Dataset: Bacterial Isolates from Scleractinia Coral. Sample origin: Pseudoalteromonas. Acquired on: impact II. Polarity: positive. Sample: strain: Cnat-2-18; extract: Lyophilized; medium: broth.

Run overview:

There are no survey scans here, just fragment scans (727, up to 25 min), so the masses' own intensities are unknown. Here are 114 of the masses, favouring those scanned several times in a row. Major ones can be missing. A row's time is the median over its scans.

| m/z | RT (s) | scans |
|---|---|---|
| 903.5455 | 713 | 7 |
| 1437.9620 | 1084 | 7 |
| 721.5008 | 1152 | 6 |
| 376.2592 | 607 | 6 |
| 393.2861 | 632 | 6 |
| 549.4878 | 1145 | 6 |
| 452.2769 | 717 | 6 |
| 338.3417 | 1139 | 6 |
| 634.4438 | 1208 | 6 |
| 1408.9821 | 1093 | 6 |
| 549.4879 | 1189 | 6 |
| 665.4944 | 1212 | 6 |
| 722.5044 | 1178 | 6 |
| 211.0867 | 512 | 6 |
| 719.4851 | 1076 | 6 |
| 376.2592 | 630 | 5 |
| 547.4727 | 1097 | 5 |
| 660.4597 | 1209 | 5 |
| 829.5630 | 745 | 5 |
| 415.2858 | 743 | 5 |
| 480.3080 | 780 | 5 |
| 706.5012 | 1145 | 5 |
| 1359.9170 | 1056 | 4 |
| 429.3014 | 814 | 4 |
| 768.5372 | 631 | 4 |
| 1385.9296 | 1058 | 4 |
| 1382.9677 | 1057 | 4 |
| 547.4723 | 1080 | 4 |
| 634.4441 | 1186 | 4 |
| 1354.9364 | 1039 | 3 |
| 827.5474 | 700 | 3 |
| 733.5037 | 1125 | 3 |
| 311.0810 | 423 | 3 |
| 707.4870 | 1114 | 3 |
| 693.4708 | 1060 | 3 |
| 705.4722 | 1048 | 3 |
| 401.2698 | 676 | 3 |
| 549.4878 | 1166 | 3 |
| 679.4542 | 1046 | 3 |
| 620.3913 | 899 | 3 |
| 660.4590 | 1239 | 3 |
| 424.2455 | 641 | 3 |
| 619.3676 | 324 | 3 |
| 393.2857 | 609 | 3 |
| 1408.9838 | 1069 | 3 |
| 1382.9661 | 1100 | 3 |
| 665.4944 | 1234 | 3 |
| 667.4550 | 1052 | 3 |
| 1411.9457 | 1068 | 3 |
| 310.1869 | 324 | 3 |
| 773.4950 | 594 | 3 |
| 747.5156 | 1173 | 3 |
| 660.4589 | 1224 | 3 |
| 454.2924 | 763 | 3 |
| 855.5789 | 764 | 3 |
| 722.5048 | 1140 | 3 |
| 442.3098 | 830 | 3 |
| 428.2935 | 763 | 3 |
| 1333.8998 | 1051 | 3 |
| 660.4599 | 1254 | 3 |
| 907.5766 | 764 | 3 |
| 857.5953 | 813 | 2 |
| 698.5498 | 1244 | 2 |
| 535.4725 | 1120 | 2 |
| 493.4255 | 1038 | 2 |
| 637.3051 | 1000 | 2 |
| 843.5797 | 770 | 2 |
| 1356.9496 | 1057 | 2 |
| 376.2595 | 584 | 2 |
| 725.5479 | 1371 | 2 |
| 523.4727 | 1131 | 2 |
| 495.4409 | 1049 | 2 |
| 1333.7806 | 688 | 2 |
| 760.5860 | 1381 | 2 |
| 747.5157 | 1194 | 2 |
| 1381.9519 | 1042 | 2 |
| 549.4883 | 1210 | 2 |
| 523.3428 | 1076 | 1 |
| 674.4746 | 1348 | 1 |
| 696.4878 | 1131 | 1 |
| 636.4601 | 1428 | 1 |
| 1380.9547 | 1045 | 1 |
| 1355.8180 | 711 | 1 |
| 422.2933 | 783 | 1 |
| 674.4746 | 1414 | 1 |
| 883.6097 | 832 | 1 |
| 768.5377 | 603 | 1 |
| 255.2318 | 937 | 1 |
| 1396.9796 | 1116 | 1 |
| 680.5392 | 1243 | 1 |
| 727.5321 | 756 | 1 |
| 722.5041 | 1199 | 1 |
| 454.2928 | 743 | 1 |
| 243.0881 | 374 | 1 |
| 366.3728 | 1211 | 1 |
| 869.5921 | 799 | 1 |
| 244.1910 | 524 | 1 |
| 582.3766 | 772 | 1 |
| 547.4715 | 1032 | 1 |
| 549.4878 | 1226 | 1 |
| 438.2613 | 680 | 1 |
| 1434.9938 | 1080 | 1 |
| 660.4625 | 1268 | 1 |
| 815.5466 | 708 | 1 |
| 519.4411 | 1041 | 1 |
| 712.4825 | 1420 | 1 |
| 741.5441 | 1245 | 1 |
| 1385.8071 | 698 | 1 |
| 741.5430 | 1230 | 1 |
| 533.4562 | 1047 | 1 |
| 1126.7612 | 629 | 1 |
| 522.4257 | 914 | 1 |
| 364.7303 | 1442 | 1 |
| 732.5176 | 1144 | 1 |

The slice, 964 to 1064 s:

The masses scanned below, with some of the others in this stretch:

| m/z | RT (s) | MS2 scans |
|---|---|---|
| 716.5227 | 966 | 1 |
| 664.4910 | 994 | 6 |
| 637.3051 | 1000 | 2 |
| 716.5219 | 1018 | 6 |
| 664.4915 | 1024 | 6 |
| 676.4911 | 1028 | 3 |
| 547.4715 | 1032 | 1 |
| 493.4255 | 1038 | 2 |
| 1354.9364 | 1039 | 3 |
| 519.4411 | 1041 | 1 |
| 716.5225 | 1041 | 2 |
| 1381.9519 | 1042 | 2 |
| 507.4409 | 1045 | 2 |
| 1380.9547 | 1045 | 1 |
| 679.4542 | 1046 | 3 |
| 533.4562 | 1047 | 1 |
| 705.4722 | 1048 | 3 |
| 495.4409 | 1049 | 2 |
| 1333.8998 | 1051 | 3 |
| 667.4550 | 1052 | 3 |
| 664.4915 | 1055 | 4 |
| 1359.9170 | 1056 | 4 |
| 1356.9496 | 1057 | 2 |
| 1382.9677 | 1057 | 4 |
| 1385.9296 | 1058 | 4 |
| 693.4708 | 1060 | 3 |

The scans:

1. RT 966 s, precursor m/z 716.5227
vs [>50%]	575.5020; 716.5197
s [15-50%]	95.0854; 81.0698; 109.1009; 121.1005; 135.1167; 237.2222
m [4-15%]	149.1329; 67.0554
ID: PE 34:2, C39H74NO8P, [M+H]+; phosphatidylethanolamine by its class-specific fragments.
Annotated peaks:
- 716.5197: C39H75NO8P+ (precursor)
- 575.5020: C37H67O4+ (loss of C2H8NO4P)
- 237.2222: C16H29O+
- 149.1329: C11H17+
- 109.1009: C8H13+
- 95.0854: C7H11+
- 81.0698: C6H9+

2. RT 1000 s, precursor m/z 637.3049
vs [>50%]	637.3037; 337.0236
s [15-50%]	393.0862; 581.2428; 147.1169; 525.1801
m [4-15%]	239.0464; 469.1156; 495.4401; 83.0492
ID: Tentatively CC(C)(C)c1ccc(OP2(=O)OCC3(CO2)COP(=O)(Oc2ccc(C(C)(C)C)cc2C(C)(C)C)OC3)c(C(C)(C)C)c1 (C33H50O8P2, [M+H]+). Estimated probability 0.64.
Annotated peaks:
- 637.3037: C33H51O8P2+ (precursor)
- 581.2428: C29H43O8P2+ (loss of C4H8)
- 525.1801: C25H35O8P2+ (loss of C8H16)
- 393.0862: C15H23O8P2+
- 337.0236: C11H15O8P2+
- 239.0464: C11H12O4P+
- 147.1169: C11H15+
- 83.0492: C5H7O+
Ranked candidates for C33H50O8P2 [M+H]+:
- CC(C)(C)c1ccc(OP2(=O)OCC3(CO2)COP(=O)(Oc2ccc(C(C)(C)C)cc2C(C)(C)C)OC3)c(C(C)(C)C)c1 0.64
- something else 0.36

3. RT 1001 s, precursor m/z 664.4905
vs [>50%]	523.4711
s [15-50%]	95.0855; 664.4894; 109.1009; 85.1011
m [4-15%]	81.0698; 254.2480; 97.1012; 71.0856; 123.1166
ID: phosphatidylethanolamine; PE 30:0; C35H70NO8P; [M+H]+. Sum composition; the individual chains are not resolved.
Annotated peaks:
- 664.4894: C35H71NO8P+ (precursor)
- 523.4711: C33H63O4+ (loss of C2H8NO4P)
- 254.2480: C16H32NO+
- 123.1166: C9H15+
- 109.1009: C8H13+
- 97.1012: C7H13+
- 95.0855: C7H11+
- 85.1011: C6H13+
- 81.0698: C6H9+
- 71.0856: C5H11+

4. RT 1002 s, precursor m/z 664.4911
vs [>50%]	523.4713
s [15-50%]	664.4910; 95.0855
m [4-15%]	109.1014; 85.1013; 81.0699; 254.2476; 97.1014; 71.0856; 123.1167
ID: Level 3: PE 30:0 | C35H70NO8P | [M+H]+. Sum composition; the individual chains are not resolved.
Annotated peaks:
- 664.4910: C35H71NO8P+ (precursor)
- 523.4713: C33H63O4+ (loss of C2H8NO4P)
- 254.2476: C16H32NO+
- 123.1167: C9H15+
- 109.1014: C8H13+
- 97.1014: C7H13+
- 95.0855: C7H11+
- 85.1013: C6H13+
- 81.0699: C6H9+
- 71.0856: C5H11+

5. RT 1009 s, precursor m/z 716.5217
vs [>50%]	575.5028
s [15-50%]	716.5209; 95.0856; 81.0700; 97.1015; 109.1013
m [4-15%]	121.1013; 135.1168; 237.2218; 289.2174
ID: Lipid: PE 34:2 (C39H74NO8P, [M+H]+). Sum composition; the individual chains are not resolved.
Annotated peaks:
- 716.5209: C39H75NO8P+ (precursor)
- 575.5028: C37H67O4+ (loss of C2H8NO4P)
- 237.2218: C16H29O+
- 109.1013: C8H13+
- 97.1015: C7H13+
- 95.0856: C7H11+
- 81.0700: C6H9+

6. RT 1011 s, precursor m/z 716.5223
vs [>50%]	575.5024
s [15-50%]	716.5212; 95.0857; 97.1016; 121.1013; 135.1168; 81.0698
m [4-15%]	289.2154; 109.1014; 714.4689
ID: Lipid: PE 34:2 (C39H74NO8P, [M+H]+).
Annotated peaks:
- 716.5212: C39H75NO8P+ (precursor)
- 575.5024: C37H67O4+ (loss of C2H8NO4P)
- 289.2154: C19H29O2+
- 109.1014: C8H13+
- 97.1016: C7H13+
- 95.0857: C7H11+
- 81.0698: C6H9+

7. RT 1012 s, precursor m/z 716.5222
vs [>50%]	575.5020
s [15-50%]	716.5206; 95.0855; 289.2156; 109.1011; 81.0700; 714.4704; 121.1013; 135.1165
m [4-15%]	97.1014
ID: PE 34:2, C39H74NO8P, [M+H]+; phosphatidylethanolamine by its class-specific fragments. Sum composition; the individual chains are not resolved.
Annotated peaks:
- 716.5206: C39H75NO8P+ (precursor)
- 575.5020: C37H67O4+ (loss of C2H8NO4P)
- 289.2156: C19H29O2+
- 109.1011: C8H13+
- 97.1014: C7H13+
- 95.0855: C7H11+
- 81.0700: C6H9+

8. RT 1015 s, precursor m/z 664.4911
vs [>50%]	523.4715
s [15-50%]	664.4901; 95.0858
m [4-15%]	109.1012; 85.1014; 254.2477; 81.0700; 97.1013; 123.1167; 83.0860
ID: phosphatidylethanolamine; PE 30:0; C35H70NO8P; [M+H]+.
Annotated peaks:
- 664.4901: C35H71NO8P+ (precursor)
- 523.4715: C33H63O4+ (loss of C2H8NO4P)
- 254.2477: C16H32NO+
- 123.1167: C9H15+
- 109.1012: C8H13+
- 97.1013: C7H13+
- 95.0858: C7H11+
- 85.1014: C6H13+
- 83.0860: C6H11+
- 81.0700: C6H9+

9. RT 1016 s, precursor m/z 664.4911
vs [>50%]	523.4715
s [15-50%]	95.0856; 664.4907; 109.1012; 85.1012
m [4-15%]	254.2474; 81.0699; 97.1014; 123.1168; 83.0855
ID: Fragments are those of a phosphatidylethanolamine. Mass fits PE 30:0, C35H70NO8P, as [M+H]+.
Annotated peaks:
- 664.4907: C35H71NO8P+ (precursor)
- 523.4715: C33H63O4+ (loss of C2H8NO4P)
- 254.2474: C16H32NO+
- 123.1168: C9H15+
- 109.1012: C8H13+
- 97.1014: C7H13+
- 95.0856: C7H11+
- 85.1012: C6H13+
- 83.0855: C6H11+
- 81.0699: C6H9+

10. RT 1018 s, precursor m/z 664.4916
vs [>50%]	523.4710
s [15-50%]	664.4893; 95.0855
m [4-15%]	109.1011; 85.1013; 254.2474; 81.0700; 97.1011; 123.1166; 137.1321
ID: phosphatidylethanolamine; PE 30:0; C35H70NO8P; [M+H]+. Only the total of carbons and double bonds is known.
Annotated peaks:
- 664.4893: C35H71NO8P+ (precursor)
- 523.4710: C33H63O4+ (loss of C2H8NO4P)
- 254.2474: C16H32NO+
- 137.1321: C10H17+
- 123.1166: C9H15+
- 109.1011: C8H13+
- 97.1011: C7H13+
- 95.0855: C7H11+
- 85.1013: C6H13+
- 81.0700: C6H9+

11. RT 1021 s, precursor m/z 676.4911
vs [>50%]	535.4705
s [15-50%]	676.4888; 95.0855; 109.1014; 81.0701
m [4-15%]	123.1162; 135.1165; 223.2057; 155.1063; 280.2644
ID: Level 3: PE 31:1 | C36H70NO8P | [M+H]+. Sum composition; the individual chains are not resolved.
Annotated peaks:
- 676.4888: C36H71NO8P+ (precursor)
- 535.4705: C34H63O4+ (loss of C2H8NO4P)
- 280.2644: C18H34NO+
- 223.2057: C15H27O+
- 155.1063: C9H15O2+
- 123.1162: C9H15+
- 109.1014: C8H13+
- 95.0855: C7H11+
- 81.0701: C6H9+

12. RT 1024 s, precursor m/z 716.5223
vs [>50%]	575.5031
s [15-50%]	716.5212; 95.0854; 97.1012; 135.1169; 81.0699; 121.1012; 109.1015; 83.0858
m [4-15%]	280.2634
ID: PE 34:2, C39H74NO8P, [M+H]+; phosphatidylethanolamine by its class-specific fragments.
Annotated peaks:
- 716.5212: C39H75NO8P+ (precursor)
- 575.5031: C37H67O4+ (loss of C2H8NO4P)
- 280.2634: C18H34NO+
- 109.1015: C8H13+
- 97.1012: C7H13+
- 95.0854: C7H11+
- 83.0858: C6H11+
- 81.0699: C6H9+

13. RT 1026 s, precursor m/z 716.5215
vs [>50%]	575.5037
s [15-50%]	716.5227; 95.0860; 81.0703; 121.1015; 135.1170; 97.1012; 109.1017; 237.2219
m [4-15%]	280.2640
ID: Fragments are those of a phosphatidylethanolamine. Mass fits PE 34:2, C39H74NO8P, as [M+H]+. Sum composition; the individual chains are not resolved.
Annotated peaks:
- 716.5227: C39H75NO8P+ (precursor)
- 575.5037: C37H67O4+ (loss of C2H8NO4P)
- 280.2640: C18H34NO+
- 237.2219: C16H29O+
- 109.1017: C8H13+
- 97.1012: C7H13+
- 95.0860: C7H11+
- 81.0703: C6H9+

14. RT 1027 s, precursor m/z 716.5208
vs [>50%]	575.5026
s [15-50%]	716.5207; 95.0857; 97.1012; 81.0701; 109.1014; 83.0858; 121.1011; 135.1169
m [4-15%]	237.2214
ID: phosphatidylethanolamine; PE 34:2; C39H74NO8P; [M+H]+. Sum composition; the individual chains are not resolved.
Annotated peaks:
- 716.5207: C39H75NO8P+ (precursor)
- 575.5026: C37H67O4+ (loss of C2H8NO4P)
- 237.2214: C16H29O+
- 109.1014: C8H13+
- 97.1012: C7H13+
- 95.0857: C7H11+
- 83.0858: C6H11+
- 81.0701: C6H9+

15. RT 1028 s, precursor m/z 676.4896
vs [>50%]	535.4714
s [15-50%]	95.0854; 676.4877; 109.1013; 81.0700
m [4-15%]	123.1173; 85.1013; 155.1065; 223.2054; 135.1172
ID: PE 31:1, C36H70NO8P, [M+H]+; phosphatidylethanolamine by its class-specific fragments.
Annotated peaks:
- 676.4877: C36H71NO8P+ (precursor)
- 535.4714: C34H63O4+ (loss of C2H8NO4P)
- 223.2054: C15H27O+
- 155.1065: C9H15O2+
- 123.1173: C9H15+
- 109.1013: C8H13+
- 95.0854: C7H11+
- 85.1013: C6H13+
- 81.0700: C6H9+

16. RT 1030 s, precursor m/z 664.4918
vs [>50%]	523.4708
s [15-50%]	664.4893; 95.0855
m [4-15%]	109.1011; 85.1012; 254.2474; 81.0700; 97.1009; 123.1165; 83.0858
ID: phosphatidylethanolamine; PE 30:0; C35H70NO8P; [M+H]+. Sum composition; the individual chains are not resolved.
Annotated peaks:
- 664.4893: C35H71NO8P+ (precursor)
- 523.4708: C33H63O4+ (loss of C2H8NO4P)
- 254.2474: C16H32NO+
- 123.1165: C9H15+
- 109.1011: C8H13+
- 97.1009: C7H13+
- 95.0855: C7H11+
- 85.1012: C6H13+
- 83.0858: C6H11+
- 81.0700: C6H9+

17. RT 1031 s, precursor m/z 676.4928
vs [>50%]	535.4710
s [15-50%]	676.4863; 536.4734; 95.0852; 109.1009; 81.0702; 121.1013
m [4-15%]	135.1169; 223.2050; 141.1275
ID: Level 3: PE 31:1 | C36H70NO8P | [M+H]+.
Annotated peaks:
- 676.4863: C36H71NO8P+ (precursor)
- 535.4710: C34H63O4+ (loss of C2H8NO4P)
- 223.2050: C15H27O+
- 141.1275: C9H17O+
- 109.1009: C8H13+
- 95.0852: C7H11+
- 81.0702: C6H9+

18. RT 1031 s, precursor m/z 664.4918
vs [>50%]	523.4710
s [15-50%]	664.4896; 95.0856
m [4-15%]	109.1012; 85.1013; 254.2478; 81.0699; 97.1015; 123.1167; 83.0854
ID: [M+H]+ of PE 30:0, C35H70NO8P (rule-based lipid annotation).
Annotated peaks:
- 664.4896: C35H71NO8P+ (precursor)
- 523.4710: C33H63O4+ (loss of C2H8NO4P)
- 254.2478: C16H32NO+
- 123.1167: C9H15+
- 109.1012: C8H13+
- 97.1015: C7H13+
- 95.0856: C7H11+
- 85.1013: C6H13+
- 83.0854: C6H11+
- 81.0699: C6H9+

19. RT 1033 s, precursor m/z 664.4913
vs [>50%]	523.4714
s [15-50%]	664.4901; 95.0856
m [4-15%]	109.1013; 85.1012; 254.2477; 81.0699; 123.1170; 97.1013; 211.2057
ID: [M+H]+ of PE 30:0, C35H70NO8P (rule-based lipid annotation).
Annotated peaks:
- 664.4901: C35H71NO8P+ (precursor)
- 523.4714: C33H63O4+ (loss of C2H8NO4P)
- 254.2477: C16H32NO+
- 211.2057: C14H27O+
- 123.1170: C9H15+
- 109.1013: C8H13+
- 97.1013: C7H13+
- 95.0856: C7H11+
- 85.1012: C6H13+
- 81.0699: C6H9+

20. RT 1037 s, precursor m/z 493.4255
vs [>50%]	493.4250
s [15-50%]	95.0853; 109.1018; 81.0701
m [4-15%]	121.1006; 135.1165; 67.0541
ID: Ion formula probably C31H57O4+. Possibly formed in the source. Estimated probability 0.86.
Annotated peaks:
- 493.4250: C31H57O4+ (precursor)
- 109.1018: C8H13+
- 95.0853: C7H11+
- 81.0701: C6H9+
- 67.0541: C5H7+

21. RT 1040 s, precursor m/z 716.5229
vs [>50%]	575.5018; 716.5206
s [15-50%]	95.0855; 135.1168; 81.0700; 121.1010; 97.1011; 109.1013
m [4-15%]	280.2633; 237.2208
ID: PE 34:2, C39H74NO8P, [M+H]+; phosphatidylethanolamine by its class-specific fragments.
Annotated peaks:
- 716.5206: C39H75NO8P+ (precursor)
- 575.5018: C37H67O4+ (loss of C2H8NO4P)
- 280.2633: C18H34NO+
- 237.2208: C16H29O+
- 109.1013: C8H13+
- 97.1011: C7H13+
- 95.0855: C7H11+
- 81.0700: C6H9+

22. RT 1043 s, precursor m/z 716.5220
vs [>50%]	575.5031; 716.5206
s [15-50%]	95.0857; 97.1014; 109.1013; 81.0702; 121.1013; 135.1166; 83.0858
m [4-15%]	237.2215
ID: phosphatidylethanolamine; PE 34:2; C39H74NO8P; [M+H]+. Sum composition; the individual chains are not resolved.
Annotated peaks:
- 716.5206: C39H75NO8P+ (precursor)
- 575.5031: C37H67O4+ (loss of C2H8NO4P)
- 237.2215: C16H29O+
- 109.1013: C8H13+
- 97.1014: C7H13+
- 95.0857: C7H11+
- 83.0858: C6H11+
- 81.0702: C6H9+

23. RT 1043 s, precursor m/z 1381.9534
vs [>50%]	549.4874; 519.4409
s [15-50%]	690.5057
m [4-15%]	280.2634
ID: Ion formula probably C77H139O16P2+. Some main peaks are unassigned, so the spectrum may be mixed.

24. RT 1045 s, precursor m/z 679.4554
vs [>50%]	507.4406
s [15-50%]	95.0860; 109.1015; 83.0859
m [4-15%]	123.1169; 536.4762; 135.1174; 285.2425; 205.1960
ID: Fragments with one fitting formula: 123.1169 C9H15+, 109.1015 C8H13+, 95.0860 C7H11+, 83.0859 C6H11+.

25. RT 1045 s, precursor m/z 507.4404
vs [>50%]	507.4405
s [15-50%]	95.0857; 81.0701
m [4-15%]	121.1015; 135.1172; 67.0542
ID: Ion formula probably C32H59O4+. Estimated probability 0.84.
Annotated peaks:
- 507.4405: C32H59O4+ (precursor)
- 95.0857: C7H11+
- 81.0701: C6H9+
- 67.0542: C5H7+

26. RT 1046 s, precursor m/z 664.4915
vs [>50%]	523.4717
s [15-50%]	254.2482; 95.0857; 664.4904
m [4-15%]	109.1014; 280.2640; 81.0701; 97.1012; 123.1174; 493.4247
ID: Level 3: PE 30:0 | C35H70NO8P | [M+H]+.
Annotated peaks:
- 664.4904: C35H71NO8P+ (precursor)
- 523.4717: C33H63O4+ (loss of C2H8NO4P)
- 493.4247: C31H57O4+
- 280.2640: C18H34NO+
- 254.2482: C16H32NO+
- 123.1174: C9H15+
- 109.1014: C8H13+
- 97.1012: C7H13+
- 95.0857: C7H11+
- 81.0701: C6H9+

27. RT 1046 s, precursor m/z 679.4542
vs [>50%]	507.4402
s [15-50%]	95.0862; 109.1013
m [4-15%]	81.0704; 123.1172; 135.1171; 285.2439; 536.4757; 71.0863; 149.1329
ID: Fragments with one fitting formula: 123.1172 C9H15+, 109.1013 C8H13+, 81.0704 C6H9+.

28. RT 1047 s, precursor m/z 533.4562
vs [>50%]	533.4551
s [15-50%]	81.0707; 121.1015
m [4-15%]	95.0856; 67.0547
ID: Composition C34H61O4+; not identified further. Estimated probability 0.97. Likely class: Glycerolipids.
Annotated peaks:
- 533.4551: C34H61O4+ (precursor)
- 95.0856: C7H11+
- 81.0707: C6H9+
- 67.0547: C5H7+

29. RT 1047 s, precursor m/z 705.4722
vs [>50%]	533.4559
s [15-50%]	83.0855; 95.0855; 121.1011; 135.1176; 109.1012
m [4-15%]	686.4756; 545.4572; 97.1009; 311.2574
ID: C37H70O10P+; most likely C37H69O10P as [M+H]+. No structure assigned. Estimated probability 0.96.
Annotated peaks:
- 545.4572: C35H61O4+
- 533.4559: C34H61O4+ (loss of C3H9O6P)
- 311.2574: C19H35O3+
- 109.1012: C8H13+
- 97.1009: C7H13+
- 95.0855: C7H11+
- 83.0855: C6H11+

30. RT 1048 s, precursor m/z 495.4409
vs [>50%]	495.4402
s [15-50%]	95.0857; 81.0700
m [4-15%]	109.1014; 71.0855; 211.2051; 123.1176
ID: Composition C31H59O4+; not identified further. Estimated probability 0.94. Likely class: Glycerolipids.
Annotated peaks:
- 495.4402: C31H59O4+ (precursor)
- 211.2051: C14H27O+
- 123.1176: C9H15+
- 109.1014: C8H13+
- 95.0857: C7H11+
- 81.0700: C6H9+
- 71.0855: C5H11+

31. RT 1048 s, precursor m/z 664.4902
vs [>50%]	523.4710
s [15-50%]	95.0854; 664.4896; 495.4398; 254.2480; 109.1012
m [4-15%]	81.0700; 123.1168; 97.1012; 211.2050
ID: PE 30:0, C35H70NO8P, [M+H]+; phosphatidylethanolamine by its class-specific fragments.
Annotated peaks:
- 664.4896: C35H71NO8P+ (precursor)
- 523.4710: C33H63O4+ (loss of C2H8NO4P)
- 495.4398: C31H59O4+ (loss of C4H12NO4P)
- 254.2480: C16H32NO+
- 211.2050: C14H27O+
- 123.1168: C9H15+
- 109.1012: C8H13+
- 97.1012: C7H13+
- 95.0854: C7H11+
- 81.0700: C6H9+

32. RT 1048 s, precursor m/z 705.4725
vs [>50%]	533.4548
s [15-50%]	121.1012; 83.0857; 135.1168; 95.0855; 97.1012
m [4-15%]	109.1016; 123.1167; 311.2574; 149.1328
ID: C37H70O10P+; most likely C37H69O10P as [M+H]+. No structure assigned. Estimated probability 0.96. Likely class: Glycerophospholipids.
Annotated peaks:
- 533.4548: C34H61O4+ (loss of C3H9O6P)
- 311.2574: C19H35O3+
- 149.1328: C11H17+
- 123.1167: C9H15+
- 109.1016: C8H13+
- 97.1012: C7H13+
- 95.0855: C7H11+
- 83.0857: C6H11+

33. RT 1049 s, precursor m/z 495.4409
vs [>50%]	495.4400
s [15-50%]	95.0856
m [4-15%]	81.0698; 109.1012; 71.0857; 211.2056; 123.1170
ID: Composition C31H59O4+; not identified further. Estimated probability 0.94. Likely class: Glycerolipids.
Annotated peaks:
- 495.4400: C31H59O4+ (precursor)
- 211.2056: C14H27O+
- 123.1170: C9H15+
- 109.1012: C8H13+
- 95.0856: C7H11+
- 81.0698: C6H9+
- 71.0857: C5H11+

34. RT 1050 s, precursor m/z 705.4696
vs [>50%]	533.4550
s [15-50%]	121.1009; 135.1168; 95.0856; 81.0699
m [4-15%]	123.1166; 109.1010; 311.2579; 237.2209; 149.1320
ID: C37H70O10P+; most likely C37H69O10P as [M+H]+. No structure assigned. Estimated probability 0.96. Likely class: Glycerophospholipids.
Annotated peaks:
- 533.4550: C34H61O4+ (loss of C3H9O6P)
- 311.2579: C19H35O3+
- 237.2209: C16H29O+
- 149.1320: C11H17+
- 123.1166: C9H15+
- 109.1010: C8H13+
- 95.0856: C7H11+
- 81.0699: C6H9+

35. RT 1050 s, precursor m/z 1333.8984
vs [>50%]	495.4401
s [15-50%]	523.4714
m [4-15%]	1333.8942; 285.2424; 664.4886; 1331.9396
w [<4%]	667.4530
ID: Ion formula probably C68H135O20P2+.
Annotated peaks:
- 1333.8942: C68H135O20P2+ (precursor)
- 495.4401: C31H59O4+
- 285.2424: C17H33O3+

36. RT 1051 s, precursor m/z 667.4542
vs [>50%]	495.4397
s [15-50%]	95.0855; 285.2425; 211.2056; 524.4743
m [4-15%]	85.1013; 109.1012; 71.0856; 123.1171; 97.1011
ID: C34H68O10P+; most likely C34H67O10P as [M+H]+. No structure assigned. Estimated probability 0.78. Likely class: Glycerophospholipids.
Annotated peaks:
- 495.4397: C31H59O4+ (loss of C3H9O6P)
- 285.2425: C17H33O3+
- 211.2056: C14H27O+
- 123.1171: C9H15+
- 109.1012: C8H13+
- 97.1011: C7H13+
- 95.0855: C7H11+
- 85.1013: C6H13+
- 71.0856: C5H11+

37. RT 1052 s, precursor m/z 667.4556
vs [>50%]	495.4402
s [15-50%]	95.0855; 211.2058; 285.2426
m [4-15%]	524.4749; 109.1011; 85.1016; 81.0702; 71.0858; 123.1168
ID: C34H68O10P+; most likely C34H67O10P as [M+H]+. No structure assigned. Estimated probability 0.78. Likely class: Glycerophospholipids.
Annotated peaks:
- 495.4402: C31H59O4+ (loss of C3H9O6P)
- 285.2426: C17H33O3+
- 211.2058: C14H27O+
- 123.1168: C9H15+
- 109.1011: C8H13+
- 95.0855: C7H11+
- 85.1016: C6H13+
- 81.0702: C6H9+
- 71.0858: C5H11+

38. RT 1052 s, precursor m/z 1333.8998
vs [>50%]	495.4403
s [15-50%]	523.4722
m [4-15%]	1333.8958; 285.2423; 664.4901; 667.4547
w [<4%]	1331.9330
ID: Elutes with scan 36, and together they fit one molecule, C34H67O10P, as [M+H]+ there and [2M+H]+ here. That would make the ion C68H135O20P2+.
Annotated peaks:
- 1333.8958: C68H135O20P2+ (precursor)
- 495.4403: C31H59O4+
- 285.2423: C17H33O3+

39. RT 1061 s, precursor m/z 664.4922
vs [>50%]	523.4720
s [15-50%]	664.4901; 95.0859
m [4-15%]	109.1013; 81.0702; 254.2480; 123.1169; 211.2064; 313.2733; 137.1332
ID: Fragments are those of a phosphatidylethanolamine. Mass fits PE 30:0, C35H70NO8P, as [M+H]+.
Annotated peaks:
- 664.4901: C35H71NO8P+ (precursor)
- 523.4720: C33H63O4+ (loss of C2H8NO4P)
- 313.2733: C19H37O3+
- 254.2480: C16H32NO+
- 211.2064: C14H27O+
- 137.1332: C10H17+
- 123.1169: C9H15+
- 109.1013: C8H13+
- 95.0859: C7H11+
- 81.0702: C6H9+

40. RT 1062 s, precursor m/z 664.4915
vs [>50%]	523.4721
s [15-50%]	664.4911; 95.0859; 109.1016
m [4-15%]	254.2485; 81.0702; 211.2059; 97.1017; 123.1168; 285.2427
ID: Level 3: PE 30:0 | C35H70NO8P | [M+H]+. Only the total of carbons and double bonds is known.
Annotated peaks:
- 664.4911: C35H71NO8P+ (precursor)
- 523.4721: C33H63O4+ (loss of C2H8NO4P)
- 285.2427: C17H33O3+
- 254.2485: C16H32NO+
- 211.2059: C14H27O+
- 123.1168: C9H15+
- 109.1016: C8H13+
- 97.1017: C7H13+
- 95.0859: C7H11+
- 81.0702: C6H9+

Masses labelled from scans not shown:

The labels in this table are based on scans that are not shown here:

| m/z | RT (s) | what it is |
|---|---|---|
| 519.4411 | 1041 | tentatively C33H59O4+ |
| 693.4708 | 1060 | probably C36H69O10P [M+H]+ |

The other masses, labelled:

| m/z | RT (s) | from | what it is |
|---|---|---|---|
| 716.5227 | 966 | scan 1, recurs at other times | PE 34:2, C39H74NO8P [M+H]+ (perhaps background, or a peak's tail) |
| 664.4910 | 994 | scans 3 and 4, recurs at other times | PE 30:0, C35H70NO8P [M+H]+ (perhaps background, or a peak's tail) |
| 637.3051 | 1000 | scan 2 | tentatively CC(C)(C)c1ccc(OP2(=O)OCC3(CO2)COP(=O)(Oc2ccc(C(C)(C)C)cc2C(C)(C)C)OC3)c(C(C)(C)C)c1, C33H50O8P2 [M+H]+, usually a lab contaminant |
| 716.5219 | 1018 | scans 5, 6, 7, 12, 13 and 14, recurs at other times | PE 34:2, C39H74NO8P [M+H]+ (perhaps background, or a peak's tail) |
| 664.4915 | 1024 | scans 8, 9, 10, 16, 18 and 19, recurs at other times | PE 30:0, C35H70NO8P [M+H]+ (perhaps background, or a peak's tail) |
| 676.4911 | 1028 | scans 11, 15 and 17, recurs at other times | PE 31:1, C36H70NO8P [M+H]+ (perhaps background, or a peak's tail) |
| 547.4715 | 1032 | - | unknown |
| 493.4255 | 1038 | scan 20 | tentatively C31H57O4+ |
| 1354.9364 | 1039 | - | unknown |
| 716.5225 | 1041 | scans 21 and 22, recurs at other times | PE 34:2, C39H74NO8P [M+H]+ (perhaps background, or a peak's tail) |
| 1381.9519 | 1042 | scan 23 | tentatively C77H139O16P2+ (the spectrum may be mixed) |
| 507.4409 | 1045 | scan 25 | tentatively C32H59O4+ |
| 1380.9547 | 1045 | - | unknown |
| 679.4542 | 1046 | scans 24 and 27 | unknown |
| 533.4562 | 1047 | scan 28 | C34H61O4+ |
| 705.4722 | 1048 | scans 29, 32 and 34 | probably C37H69O10P [M+H]+ |
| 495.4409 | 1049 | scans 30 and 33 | C31H59O4+ |
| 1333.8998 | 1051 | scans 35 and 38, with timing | probably [2M+H]+ of the molecule that gives 667.4550 (C34H67O10P) |
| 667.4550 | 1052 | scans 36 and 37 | probably C34H67O10P [M+H]+ |
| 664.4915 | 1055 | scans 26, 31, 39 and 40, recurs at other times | PE 30:0, C35H70NO8P [M+H]+ (perhaps background, or a peak's tail) |
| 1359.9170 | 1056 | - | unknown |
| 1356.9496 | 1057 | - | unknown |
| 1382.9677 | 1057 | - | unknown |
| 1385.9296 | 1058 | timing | probably [2M+H]+ of the molecule that gives 693.4708 (C36H69O10P) |

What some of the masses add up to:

- At 1052 s, 2 masses probably come from one molecule, C34H67O10P: 667.4550 [M+H]+ and 1333.8998 [2M+H]+.
- At 1060 s, 2 masses probably come from one molecule, C36H69O10P: 693.4708 [M+H]+ and 1385.9296 [2M+H]+.